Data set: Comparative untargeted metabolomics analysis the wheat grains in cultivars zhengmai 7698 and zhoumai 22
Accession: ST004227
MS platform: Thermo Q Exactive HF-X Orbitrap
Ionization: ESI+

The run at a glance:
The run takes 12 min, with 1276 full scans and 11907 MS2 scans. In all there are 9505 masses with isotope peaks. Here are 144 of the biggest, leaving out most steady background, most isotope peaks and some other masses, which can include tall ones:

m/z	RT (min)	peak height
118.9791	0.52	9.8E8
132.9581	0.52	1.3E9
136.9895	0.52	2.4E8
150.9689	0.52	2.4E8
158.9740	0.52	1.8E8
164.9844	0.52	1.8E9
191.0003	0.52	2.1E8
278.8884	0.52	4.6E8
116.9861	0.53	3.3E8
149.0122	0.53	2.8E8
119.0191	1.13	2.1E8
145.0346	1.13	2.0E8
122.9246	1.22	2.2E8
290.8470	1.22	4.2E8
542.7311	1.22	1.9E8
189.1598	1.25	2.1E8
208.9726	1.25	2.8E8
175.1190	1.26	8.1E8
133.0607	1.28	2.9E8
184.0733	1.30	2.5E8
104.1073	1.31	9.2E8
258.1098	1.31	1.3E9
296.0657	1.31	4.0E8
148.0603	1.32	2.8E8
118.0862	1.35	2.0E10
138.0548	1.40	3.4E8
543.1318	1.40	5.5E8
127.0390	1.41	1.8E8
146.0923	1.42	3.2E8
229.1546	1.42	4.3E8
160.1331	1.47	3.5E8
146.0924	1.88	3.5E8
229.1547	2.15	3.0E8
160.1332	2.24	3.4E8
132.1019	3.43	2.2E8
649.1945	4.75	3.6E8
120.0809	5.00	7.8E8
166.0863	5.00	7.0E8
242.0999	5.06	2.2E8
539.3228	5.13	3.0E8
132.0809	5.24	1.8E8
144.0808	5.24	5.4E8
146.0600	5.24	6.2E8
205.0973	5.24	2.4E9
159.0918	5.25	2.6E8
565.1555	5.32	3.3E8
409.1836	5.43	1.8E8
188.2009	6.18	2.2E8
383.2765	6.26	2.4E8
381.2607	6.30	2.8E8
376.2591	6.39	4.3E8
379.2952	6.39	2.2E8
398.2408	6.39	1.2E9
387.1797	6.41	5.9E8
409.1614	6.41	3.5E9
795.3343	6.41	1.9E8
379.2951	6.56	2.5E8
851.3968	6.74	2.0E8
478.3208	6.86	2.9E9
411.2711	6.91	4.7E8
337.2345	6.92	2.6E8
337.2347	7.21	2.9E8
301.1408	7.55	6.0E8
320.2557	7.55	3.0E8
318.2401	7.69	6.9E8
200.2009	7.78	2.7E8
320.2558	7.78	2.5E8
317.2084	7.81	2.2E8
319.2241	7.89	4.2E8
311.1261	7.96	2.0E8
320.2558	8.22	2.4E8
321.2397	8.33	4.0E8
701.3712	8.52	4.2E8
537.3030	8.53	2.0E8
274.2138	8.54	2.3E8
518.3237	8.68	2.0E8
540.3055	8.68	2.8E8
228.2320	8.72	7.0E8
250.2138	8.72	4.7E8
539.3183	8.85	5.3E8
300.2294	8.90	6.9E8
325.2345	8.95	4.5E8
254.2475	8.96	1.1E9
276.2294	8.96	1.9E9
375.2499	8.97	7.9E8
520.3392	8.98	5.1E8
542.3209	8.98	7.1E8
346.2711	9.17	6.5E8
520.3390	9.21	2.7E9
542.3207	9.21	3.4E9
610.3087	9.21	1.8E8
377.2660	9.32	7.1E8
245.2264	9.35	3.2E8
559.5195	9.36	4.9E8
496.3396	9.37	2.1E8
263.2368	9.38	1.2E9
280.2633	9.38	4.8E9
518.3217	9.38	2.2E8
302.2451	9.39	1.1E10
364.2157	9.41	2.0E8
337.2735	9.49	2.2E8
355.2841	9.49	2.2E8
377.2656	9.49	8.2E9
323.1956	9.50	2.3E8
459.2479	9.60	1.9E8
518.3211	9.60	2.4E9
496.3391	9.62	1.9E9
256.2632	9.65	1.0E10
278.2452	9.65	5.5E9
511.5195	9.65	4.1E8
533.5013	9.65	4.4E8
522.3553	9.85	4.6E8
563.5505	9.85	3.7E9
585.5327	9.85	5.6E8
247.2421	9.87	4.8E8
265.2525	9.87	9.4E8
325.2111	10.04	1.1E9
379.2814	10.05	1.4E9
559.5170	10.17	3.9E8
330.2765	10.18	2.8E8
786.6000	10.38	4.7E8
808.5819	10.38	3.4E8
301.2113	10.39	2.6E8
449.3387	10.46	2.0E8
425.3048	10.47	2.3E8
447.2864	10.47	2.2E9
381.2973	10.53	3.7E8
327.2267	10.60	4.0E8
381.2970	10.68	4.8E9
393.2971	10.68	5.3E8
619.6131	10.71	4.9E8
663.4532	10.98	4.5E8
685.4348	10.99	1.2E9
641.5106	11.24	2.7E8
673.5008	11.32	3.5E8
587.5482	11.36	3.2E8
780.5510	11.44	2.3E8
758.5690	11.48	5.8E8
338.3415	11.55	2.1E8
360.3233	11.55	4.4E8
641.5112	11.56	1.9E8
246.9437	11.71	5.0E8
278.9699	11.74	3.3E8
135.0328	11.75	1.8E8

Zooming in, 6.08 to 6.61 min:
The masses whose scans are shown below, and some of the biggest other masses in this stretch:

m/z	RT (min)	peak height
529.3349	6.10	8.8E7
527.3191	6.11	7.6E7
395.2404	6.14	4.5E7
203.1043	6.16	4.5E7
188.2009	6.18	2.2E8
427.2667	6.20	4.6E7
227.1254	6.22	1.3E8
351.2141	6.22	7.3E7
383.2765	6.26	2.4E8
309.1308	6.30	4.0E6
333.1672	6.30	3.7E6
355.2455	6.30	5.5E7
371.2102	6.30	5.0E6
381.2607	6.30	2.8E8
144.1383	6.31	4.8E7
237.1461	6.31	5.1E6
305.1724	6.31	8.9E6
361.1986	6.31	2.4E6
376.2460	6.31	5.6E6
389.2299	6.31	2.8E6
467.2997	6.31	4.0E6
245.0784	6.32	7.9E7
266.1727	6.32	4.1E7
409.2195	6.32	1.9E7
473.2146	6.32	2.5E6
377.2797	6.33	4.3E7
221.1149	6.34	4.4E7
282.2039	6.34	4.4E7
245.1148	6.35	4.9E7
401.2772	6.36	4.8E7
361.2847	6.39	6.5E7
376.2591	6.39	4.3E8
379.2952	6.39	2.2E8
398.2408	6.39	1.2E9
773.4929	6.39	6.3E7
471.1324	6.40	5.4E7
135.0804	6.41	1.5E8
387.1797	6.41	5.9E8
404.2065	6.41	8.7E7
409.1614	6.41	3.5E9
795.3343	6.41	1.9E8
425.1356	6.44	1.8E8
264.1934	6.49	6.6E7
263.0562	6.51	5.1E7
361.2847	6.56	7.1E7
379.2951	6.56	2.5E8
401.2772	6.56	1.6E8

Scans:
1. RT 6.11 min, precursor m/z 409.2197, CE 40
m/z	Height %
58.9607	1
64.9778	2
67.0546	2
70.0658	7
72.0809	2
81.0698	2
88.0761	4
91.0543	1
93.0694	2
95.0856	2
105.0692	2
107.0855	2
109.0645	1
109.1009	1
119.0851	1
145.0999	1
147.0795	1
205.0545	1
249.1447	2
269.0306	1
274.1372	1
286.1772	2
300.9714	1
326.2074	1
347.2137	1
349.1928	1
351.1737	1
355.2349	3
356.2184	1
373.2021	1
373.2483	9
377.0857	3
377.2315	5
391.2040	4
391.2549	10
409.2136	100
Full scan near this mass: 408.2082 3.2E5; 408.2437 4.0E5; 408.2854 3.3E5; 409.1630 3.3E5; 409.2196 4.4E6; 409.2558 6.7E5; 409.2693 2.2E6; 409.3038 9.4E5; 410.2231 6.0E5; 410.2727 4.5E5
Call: Low-mass fragments fit 109.1009 C8H13+, 107.0855 C8H11+, 95.0856 C7H11+, 93.0694 C7H9+, 91.0543 C7H7+, 88.0761 C4H10NO+, 81.0698 C6H9+, 72.0809 C4H10N+, 70.0658 C4H8N+, 67.0546 C5H7+. Often a marker: 70.0658 (proline immonium); isomers are possible. The spectrum may be mixed.

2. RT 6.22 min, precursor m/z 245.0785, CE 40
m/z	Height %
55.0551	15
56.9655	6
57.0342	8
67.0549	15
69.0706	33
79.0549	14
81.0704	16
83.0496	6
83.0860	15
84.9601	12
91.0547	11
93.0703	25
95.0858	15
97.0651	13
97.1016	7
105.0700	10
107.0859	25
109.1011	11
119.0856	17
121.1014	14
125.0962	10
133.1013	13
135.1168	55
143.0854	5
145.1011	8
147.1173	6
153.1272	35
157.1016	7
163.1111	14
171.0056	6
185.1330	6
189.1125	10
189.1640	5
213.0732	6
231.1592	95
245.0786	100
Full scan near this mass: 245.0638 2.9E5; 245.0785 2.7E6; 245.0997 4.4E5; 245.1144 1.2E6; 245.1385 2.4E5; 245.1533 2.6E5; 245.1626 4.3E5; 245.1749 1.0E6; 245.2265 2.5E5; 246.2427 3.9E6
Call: Best ion formula, uncertain: C12H14NaO4+. Possibly formed in the source. Confidence 0.59. The spectrum may be mixed.
Peak assignments:
- 55.0551 = C4H7+
- 57.0342 = C3H5O+
- 67.0549 = C5H7+
- 69.0706 = C5H9+
- 79.0549 = C6H7+
- 81.0704 = C6H9+
- 83.0496 = C5H7O+
- 83.0860 = C6H11+
- 91.0547 = C7H7+
- 93.0703 = C7H9+
- 95.0858 = C7H11+
- 97.0651 = C6H9O+
- 105.0700 = C8H9+
- 107.0859 = C8H11+
- 109.1011 = C8H13+
- 119.0856 = C9H11+
- 121.1014 = C9H13+
- 125.0962 = C8H13O+
- 133.1013 = C10H13+
- 143.0854 = C11H11+
- 245.0786 = C12H14NaO4+ (precursor)

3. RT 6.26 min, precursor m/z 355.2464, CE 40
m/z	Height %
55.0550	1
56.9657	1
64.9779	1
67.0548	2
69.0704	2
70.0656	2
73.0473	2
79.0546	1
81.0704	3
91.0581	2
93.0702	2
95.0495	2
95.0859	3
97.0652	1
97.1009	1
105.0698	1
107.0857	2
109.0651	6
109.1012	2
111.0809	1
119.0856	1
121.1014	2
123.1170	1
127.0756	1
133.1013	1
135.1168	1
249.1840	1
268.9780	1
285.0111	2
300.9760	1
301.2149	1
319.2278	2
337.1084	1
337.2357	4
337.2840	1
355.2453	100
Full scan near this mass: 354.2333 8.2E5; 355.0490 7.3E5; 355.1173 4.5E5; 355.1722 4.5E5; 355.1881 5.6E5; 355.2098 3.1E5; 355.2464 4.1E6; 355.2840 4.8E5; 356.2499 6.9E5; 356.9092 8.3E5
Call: Losses from the precursor: H2O to 337.2357, 3 H2O to 301.2149. Low-mass fragments fit 135.1168 C10H15+, 133.1013 C10H13+, 127.0756 C7H11O2+, 123.1170 C9H15+, 121.1014 C9H13+, 119.0856 C9H11+, 111.0809 C7H11O+, 109.1012 C8H13+, 109.0651 C7H9O+, 107.0857 C8H11+, 105.0698 C8H9+, 97.1009 C7H13+, 97.0652 C6H9O+, 95.0859 C7H11+, 95.0495 C6H7O+, 93.0702 C7H9+, 81.0704 C6H9+, 79.0546 C6H7+, 70.0656 C4H8N+, 69.0704 C5H9+, 67.0548 C5H7+, 55.0550 C4H7+. Often a marker: 70.0656 (proline immonium); isomers are possible.

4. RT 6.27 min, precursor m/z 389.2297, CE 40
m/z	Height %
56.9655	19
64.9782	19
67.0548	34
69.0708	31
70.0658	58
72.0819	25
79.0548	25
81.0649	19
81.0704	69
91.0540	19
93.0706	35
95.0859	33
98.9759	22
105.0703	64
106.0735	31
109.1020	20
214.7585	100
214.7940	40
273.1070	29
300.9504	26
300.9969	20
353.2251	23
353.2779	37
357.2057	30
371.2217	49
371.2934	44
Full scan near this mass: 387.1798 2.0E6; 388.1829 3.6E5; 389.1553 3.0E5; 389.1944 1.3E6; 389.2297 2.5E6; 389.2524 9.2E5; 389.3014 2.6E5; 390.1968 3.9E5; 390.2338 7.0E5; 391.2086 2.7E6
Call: Losses from the precursor: CH4O to 357.2057. Low-mass fragments fit 109.1020 C8H13+, 105.0703 C8H9+, 95.0859 C7H11+, 93.0706 C7H9+, 91.0540 C7H7+, 81.0704 C6H9+, 79.0548 C6H7+, 70.0658 C4H8N+, 69.0708 C5H9+, 67.0548 C5H7+. Often a marker: 91.0540 (benzyl or tropylium), 70.0658 (proline immonium); isomers are possible. The spectrum may be mixed.

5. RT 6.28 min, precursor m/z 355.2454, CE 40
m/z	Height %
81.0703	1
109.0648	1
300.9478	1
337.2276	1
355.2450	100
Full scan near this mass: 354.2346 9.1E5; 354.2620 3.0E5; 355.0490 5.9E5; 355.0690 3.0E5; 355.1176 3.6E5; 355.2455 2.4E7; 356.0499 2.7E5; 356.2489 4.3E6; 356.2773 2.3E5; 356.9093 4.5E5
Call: Best ion formula, uncertain: C18H36NaO5+. This scan alone may not settle the call. Confidence 0.79.
Peak assignments:
- 81.0703 = C6H9+
- 109.0648 = C7H9O+
- 355.2450 = C18H36NaO5+ (precursor)

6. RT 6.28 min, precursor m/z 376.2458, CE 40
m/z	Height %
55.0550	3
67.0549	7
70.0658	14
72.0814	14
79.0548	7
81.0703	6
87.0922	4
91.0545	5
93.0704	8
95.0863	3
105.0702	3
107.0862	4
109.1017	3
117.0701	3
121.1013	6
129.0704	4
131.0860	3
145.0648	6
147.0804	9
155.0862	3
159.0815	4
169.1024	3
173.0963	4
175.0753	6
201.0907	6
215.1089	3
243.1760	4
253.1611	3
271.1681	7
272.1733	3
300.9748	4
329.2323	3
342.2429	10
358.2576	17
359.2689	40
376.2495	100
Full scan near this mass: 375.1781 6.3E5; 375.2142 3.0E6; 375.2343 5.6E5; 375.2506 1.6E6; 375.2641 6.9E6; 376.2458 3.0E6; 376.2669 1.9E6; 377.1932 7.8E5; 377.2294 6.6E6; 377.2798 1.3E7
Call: Low-mass fragments fit 169.1024 C13H13+, 155.0862 C12H11+, 131.0860 C10H11+, 129.0704 C10H9+, 121.1013 C9H13+, 117.0701 C9H9+, 109.1017 C8H13+, 107.0862 C8H11+, 105.0702 C8H9+, 95.0863 C7H11+, 93.0704 C7H9+, 91.0545 C7H7+, 87.0922 C4H11N2+, 81.0703 C6H9+, 79.0548 C6H7+, 72.0814 C4H10N+, 70.0658 C4H8N+, 67.0549 C5H7+, 55.0550 C4H7+. Often a marker: 70.0658 (proline immonium); isomers are possible.

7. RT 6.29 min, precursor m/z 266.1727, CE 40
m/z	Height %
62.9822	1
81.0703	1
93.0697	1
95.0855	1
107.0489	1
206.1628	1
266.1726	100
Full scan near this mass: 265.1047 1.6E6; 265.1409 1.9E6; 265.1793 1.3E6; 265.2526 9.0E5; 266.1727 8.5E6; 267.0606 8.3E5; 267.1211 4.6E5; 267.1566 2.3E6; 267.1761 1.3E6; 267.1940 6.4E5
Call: Likely formula C13H25NO3 ([M+Na]+, ion C13H25NNaO3+). Confidence 0.92. Class: Fatty Acyls. This ion alone may not settle the call.
Peak assignments:
- 81.0703 = C6H9+
- 93.0697 = C7H9+
- 95.0855 = C7H11+
- 107.0489 = C7H7O+
- 266.1726 = C13H25NNaO3+ (precursor)

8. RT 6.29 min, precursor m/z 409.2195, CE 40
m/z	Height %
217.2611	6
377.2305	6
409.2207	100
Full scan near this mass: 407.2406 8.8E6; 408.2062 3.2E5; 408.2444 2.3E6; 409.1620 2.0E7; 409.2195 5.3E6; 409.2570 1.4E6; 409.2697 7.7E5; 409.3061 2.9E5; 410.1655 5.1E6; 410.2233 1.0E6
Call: Ion formula C20H34NaO7+; adduct and structure open. This scan alone may not settle the call. The spectrum may be mixed.

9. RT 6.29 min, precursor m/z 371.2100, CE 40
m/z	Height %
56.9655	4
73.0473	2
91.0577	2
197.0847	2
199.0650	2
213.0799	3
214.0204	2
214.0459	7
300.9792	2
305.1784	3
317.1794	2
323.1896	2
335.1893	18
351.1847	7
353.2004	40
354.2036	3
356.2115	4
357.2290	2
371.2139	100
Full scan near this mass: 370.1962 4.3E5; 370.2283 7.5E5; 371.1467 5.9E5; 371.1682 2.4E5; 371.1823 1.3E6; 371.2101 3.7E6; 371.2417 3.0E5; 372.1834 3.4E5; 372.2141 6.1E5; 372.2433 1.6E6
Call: Probably not a sample metabolite as such: calcium adduct ion, CaC18H35O5+. Confidence 0.53.

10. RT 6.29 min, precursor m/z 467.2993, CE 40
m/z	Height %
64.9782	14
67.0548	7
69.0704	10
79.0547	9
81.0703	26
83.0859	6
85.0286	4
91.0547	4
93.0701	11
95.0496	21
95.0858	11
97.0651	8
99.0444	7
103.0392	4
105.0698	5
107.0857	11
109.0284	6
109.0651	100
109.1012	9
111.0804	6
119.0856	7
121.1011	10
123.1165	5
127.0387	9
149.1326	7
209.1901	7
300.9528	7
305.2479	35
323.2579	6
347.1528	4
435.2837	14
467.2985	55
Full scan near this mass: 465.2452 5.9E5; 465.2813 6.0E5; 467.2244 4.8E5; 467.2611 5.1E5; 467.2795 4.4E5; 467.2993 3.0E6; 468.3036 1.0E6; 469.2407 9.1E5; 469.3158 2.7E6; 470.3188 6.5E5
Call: Losses from the precursor: C6H10O5 to 305.2479. Low-mass fragments fit 149.1326 C11H17+, 123.1165 C9H15+, 121.1011 C9H13+, 119.0856 C9H11+, 109.1012 C8H13+, 109.0651 C7H9O+, 107.0857 C8H11+, 99.0444 C5H7O2+, 97.0651 C6H9O+, 95.0858 C7H11+, 95.0496 C6H7O+, 93.0701 C7H9+, 83.0859 C6H11+, 81.0703 C6H9+, 79.0547 C6H7+, 69.0704 C5H9+, 67.0548 C5H7+. Ranked ion formulas (unconfirmed): C26H43O7+, score 0.39.

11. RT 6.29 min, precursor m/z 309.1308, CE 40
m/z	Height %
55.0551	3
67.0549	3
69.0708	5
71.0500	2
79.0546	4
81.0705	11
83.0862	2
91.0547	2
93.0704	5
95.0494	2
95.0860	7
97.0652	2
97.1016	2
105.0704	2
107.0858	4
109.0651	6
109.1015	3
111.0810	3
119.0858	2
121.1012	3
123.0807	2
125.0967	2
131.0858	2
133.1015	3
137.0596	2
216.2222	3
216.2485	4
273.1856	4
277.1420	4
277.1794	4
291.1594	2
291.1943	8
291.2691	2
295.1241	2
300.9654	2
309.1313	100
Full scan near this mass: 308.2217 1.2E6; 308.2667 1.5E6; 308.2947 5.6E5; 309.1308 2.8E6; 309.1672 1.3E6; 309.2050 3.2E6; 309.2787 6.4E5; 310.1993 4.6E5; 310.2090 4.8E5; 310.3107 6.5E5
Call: Best ion formula, uncertain: C14H22NaO6+. Confidence 0.50. The spectrum may be mixed.
Peak assignments:
- 55.0551 = C4H7+
- 67.0549 = C5H7+
- 69.0708 = C5H9+
- 71.0500 = C4H7O+
- 79.0546 = C6H7+
- 81.0705 = C6H9+
- 83.0862 = C6H11+
- 91.0547 = C7H7+
- 93.0704 = C7H9+
- 95.0494 = C6H7O+
- 95.0860 = C7H11+
- 97.0652 = C6H9O+
- 97.1016 = C7H13+
- 105.0704 = C8H9+
- 107.0858 = C8H11+
- 109.0651 = C7H9O+
- 109.1015 = C8H13+
- 111.0810 = C7H11O+
- 119.0858 = C9H11+
- 121.1012 = C9H13+
- 123.0807 = C8H11O+
- 125.0967 = C8H13O+
- 131.0858 = C10H11+
- 133.1015 = C10H13+
- 137.0596 = C8H9O2+
- 309.1313 = C14H22NaO6+ (precursor)

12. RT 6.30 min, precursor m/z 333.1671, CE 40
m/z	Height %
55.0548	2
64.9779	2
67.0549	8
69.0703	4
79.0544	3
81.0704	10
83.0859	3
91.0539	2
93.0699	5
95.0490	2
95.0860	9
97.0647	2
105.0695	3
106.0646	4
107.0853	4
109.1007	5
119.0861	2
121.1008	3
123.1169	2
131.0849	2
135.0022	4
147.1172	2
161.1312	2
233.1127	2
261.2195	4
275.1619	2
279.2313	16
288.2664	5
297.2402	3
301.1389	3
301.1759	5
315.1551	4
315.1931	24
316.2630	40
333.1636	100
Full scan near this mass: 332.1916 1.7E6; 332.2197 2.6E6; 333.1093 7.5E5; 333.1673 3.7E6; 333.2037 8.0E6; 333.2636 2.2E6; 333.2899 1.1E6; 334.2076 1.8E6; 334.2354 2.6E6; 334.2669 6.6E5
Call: Likely formula C17H26O5 ([M+Na]+, ion C17H26NaO5+). The spectrum may be mixed.

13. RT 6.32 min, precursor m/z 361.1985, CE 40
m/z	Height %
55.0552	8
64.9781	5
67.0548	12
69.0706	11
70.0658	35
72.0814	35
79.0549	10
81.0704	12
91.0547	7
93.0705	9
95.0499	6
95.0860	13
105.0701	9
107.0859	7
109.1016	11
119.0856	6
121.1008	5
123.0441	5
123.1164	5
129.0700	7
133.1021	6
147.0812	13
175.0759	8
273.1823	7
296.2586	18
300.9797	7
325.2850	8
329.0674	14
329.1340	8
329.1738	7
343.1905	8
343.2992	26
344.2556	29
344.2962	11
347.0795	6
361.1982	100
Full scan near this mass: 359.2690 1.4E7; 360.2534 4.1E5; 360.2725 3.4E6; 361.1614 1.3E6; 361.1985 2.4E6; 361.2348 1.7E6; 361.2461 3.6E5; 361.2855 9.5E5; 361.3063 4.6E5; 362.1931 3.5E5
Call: Low-mass fragments fit 133.1021 C10H13+, 129.0700 C10H9+, 121.1008 C9H13+, 119.0856 C9H11+, 109.1016 C8H13+, 107.0859 C8H11+, 105.0701 C8H9+, 95.0860 C7H11+, 95.0499 C6H7O+, 93.0705 C7H9+, 91.0547 C7H7+, 81.0704 C6H9+, 79.0549 C6H7+, 72.0814 C4H10N+, 70.0658 C4H8N+, 69.0706 C5H9+, 67.0548 C5H7+. Often a marker: 91.0547 (benzyl or tropylium), 70.0658 (proline immonium); isomers are possible. The spectrum may be mixed.

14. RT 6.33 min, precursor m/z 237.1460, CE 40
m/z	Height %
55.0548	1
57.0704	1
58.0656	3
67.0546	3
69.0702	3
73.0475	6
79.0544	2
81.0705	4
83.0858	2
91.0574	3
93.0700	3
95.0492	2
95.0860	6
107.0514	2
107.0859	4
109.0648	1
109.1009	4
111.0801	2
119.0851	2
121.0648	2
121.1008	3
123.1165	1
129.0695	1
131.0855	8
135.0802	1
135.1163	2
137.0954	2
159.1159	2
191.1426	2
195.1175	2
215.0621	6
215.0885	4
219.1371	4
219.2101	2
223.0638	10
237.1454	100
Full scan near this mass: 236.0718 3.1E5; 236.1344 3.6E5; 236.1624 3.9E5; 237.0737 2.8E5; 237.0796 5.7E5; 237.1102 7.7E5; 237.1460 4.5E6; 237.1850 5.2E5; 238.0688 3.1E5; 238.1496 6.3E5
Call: Likely formula C12H22O3 ([M+Na]+, ion C12H22NaO3+). Confidence 0.78.
Peak assignments:
- 55.0548 = C4H7+
- 57.0704 = C4H9+
- 67.0546 = C5H7+
- 69.0702 = C5H9+
- 79.0544 = C6H7+
- 81.0705 = C6H9+
- 83.0858 = C6H11+
- 93.0700 = C7H9+
- 95.0492 = C6H7O+
- 95.0860 = C7H11+
- 107.0859 = C8H11+
- 109.0648 = C7H9O+
- 109.1009 = C8H13+
- 111.0801 = C7H11O+
- 119.0851 = C9H11+
- 121.0648 = C8H9O+
- 121.1008 = C9H13+
- 123.1165 = C9H15+
- 131.0855 = C10H11+
- 135.0802 = C9H11O+
- 135.1163 = C10H15+
- 219.1371 = C12H20NaO2+
- 237.1454 = C12H22NaO3+ (precursor)

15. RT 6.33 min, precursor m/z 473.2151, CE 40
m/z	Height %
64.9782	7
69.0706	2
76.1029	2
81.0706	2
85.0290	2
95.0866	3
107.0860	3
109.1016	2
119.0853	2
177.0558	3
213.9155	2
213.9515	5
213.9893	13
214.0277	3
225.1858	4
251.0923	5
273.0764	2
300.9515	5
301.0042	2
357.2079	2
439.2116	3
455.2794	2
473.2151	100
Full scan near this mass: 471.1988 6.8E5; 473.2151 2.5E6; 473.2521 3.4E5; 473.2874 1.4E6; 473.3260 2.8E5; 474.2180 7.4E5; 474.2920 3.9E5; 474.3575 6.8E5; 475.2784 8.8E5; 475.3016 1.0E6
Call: Low-mass fragments fit 119.0853 C9H11+, 109.1016 C8H13+, 107.0860 C8H11+, 85.0290 C4H5O2+, 81.0706 C6H9+, 69.0706 C5H9+.

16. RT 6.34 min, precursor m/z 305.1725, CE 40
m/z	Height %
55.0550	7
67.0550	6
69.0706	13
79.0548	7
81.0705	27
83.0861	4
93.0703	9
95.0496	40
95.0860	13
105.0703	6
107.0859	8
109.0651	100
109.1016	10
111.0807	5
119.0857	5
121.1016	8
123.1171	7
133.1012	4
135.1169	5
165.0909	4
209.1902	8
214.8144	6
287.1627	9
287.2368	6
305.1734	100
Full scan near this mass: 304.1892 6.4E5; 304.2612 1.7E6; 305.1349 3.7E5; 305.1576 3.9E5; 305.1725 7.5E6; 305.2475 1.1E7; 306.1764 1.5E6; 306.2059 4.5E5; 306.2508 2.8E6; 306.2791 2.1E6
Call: Likely formula C16H26O4 ([M+Na]+, ion C16H26NaO4+). Confidence 0.76. The spectrum may be mixed.
Peak assignments:
- 55.0550 = C4H7+
- 67.0550 = C5H7+
- 69.0706 = C5H9+
- 79.0548 = C6H7+
- 81.0705 = C6H9+
- 83.0861 = C6H11+
- 93.0703 = C7H9+
- 95.0496 = C6H7O+
- 95.0860 = C7H11+
- 105.0703 = C8H9+
- 107.0859 = C8H11+
- 109.0651 = C7H9O+
- 109.1016 = C8H13+
- 111.0807 = C7H11O+
- 119.0857 = C9H11+
- 121.1016 = C9H13+
- 123.1171 = C9H15+
- 133.1012 = C10H13+
- 135.1169 = C10H15+
- 165.0909 = C10H13O2+
- 209.1902 = C14H25O+
- 287.1627 = C16H24NaO3+
- 305.1734 = C16H26NaO4+ (precursor)

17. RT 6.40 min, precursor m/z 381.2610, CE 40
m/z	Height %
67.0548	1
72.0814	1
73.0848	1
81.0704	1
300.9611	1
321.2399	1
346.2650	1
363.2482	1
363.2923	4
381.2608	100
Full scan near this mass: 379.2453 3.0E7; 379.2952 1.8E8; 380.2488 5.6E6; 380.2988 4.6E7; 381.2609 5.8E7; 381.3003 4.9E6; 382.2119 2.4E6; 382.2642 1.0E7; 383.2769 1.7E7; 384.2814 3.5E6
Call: Best ion formula, uncertain: C20H38NaO5+. This scan alone may not settle the call.

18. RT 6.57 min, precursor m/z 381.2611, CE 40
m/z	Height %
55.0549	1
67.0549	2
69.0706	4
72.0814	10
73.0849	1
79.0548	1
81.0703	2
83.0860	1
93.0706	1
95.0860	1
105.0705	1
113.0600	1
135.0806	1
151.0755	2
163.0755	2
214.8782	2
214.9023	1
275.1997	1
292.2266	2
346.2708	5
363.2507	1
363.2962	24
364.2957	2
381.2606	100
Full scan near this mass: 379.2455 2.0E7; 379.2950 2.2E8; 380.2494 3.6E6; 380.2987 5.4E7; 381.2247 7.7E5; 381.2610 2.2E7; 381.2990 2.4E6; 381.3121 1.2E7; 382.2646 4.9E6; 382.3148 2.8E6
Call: Low-mass fragments fit 93.0706 C7H9+, 83.0860 C6H11+, 81.0703 C6H9+, 72.0814 C4H10N+, 69.0706 C5H9+, 67.0549 C5H7+, 55.0549 C4H7+.

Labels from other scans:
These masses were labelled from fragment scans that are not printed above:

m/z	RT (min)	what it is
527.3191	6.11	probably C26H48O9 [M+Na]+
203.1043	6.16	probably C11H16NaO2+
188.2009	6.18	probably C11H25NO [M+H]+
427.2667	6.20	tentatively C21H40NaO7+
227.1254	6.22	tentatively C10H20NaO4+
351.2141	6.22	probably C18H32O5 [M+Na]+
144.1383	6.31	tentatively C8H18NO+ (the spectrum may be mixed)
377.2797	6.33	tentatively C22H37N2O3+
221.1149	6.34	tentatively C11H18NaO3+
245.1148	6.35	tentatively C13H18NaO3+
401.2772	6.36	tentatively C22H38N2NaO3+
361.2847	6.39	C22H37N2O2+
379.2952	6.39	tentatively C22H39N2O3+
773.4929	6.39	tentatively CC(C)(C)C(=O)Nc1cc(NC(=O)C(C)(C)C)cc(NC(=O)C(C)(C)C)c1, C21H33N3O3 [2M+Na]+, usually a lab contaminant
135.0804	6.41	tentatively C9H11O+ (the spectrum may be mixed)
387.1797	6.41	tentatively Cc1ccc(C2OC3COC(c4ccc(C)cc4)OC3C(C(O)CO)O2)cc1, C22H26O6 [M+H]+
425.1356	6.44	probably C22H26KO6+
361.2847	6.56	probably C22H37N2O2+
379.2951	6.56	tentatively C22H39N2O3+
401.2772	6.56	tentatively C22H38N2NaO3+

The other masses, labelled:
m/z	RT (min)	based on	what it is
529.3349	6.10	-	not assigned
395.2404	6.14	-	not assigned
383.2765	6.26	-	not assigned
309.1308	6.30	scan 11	tentatively C14H22NaO6+ (the spectrum may be mixed)
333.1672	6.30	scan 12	probably C17H26O5 [M+Na]+ (the spectrum may be mixed)
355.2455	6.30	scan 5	tentatively C18H36NaO5+
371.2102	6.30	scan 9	probably a calcium adduct ion
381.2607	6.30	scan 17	tentatively C20H38NaO5+
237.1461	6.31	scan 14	probably C12H22O3 [M+Na]+
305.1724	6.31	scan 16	probably C16H26O4 [M+Na]+ (the spectrum may be mixed)
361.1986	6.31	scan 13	not assigned
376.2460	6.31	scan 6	not assigned
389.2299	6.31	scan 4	not assigned
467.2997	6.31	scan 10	not assigned
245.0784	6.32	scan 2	tentatively C12H14NaO4+ (the spectrum may be mixed)
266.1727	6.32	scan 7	probably C13H25NO3 [M+Na]+
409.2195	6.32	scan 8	probably C20H34NaO7+ (the spectrum may be mixed)
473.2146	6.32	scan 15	not assigned
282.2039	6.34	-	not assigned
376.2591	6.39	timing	probably [M+H]+ of the molecule that gives 773.4929 (C21H33N3O3), usually a lab contaminant
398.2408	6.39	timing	probably [M+Na]+ of the molecule that gives 773.4929 (C21H33N3O3), usually a lab contaminant
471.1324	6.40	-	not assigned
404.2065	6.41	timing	probably [M+NH4]+ of the molecule that gives 387.1797 (C22H26O6)
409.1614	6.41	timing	probably [M+Na]+ of the molecule that gives 387.1797 (C22H26O6)
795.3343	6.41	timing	probably [2M+Na]+ of the molecule that gives 387.1797 (C22H26O6)
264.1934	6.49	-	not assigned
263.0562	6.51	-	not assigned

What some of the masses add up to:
- At 6.39 min, 3 masses probably come from one molecule, tentatively CC(C)(C)C(=O)Nc1cc(NC(=O)C(C)(C)C)cc(NC(=O)C(C)(C)C)c1 (C21H33N3O3), usually a lab contaminant: 773.4929 [2M+Na]+, 376.2591 [M+H]+ and 398.2408 [M+Na]+.
- At 6.41 min, 4 masses probably come from one molecule, tentatively Cc1ccc(C2OC3COC(c4ccc(C)cc4)OC3C(C(O)CO)O2)cc1 (C22H26O6): 387.1797 [M+H]+, 409.1614 [M+Na]+, 404.2065 [M+NH4]+ and 795.3343 [2M+Na]+.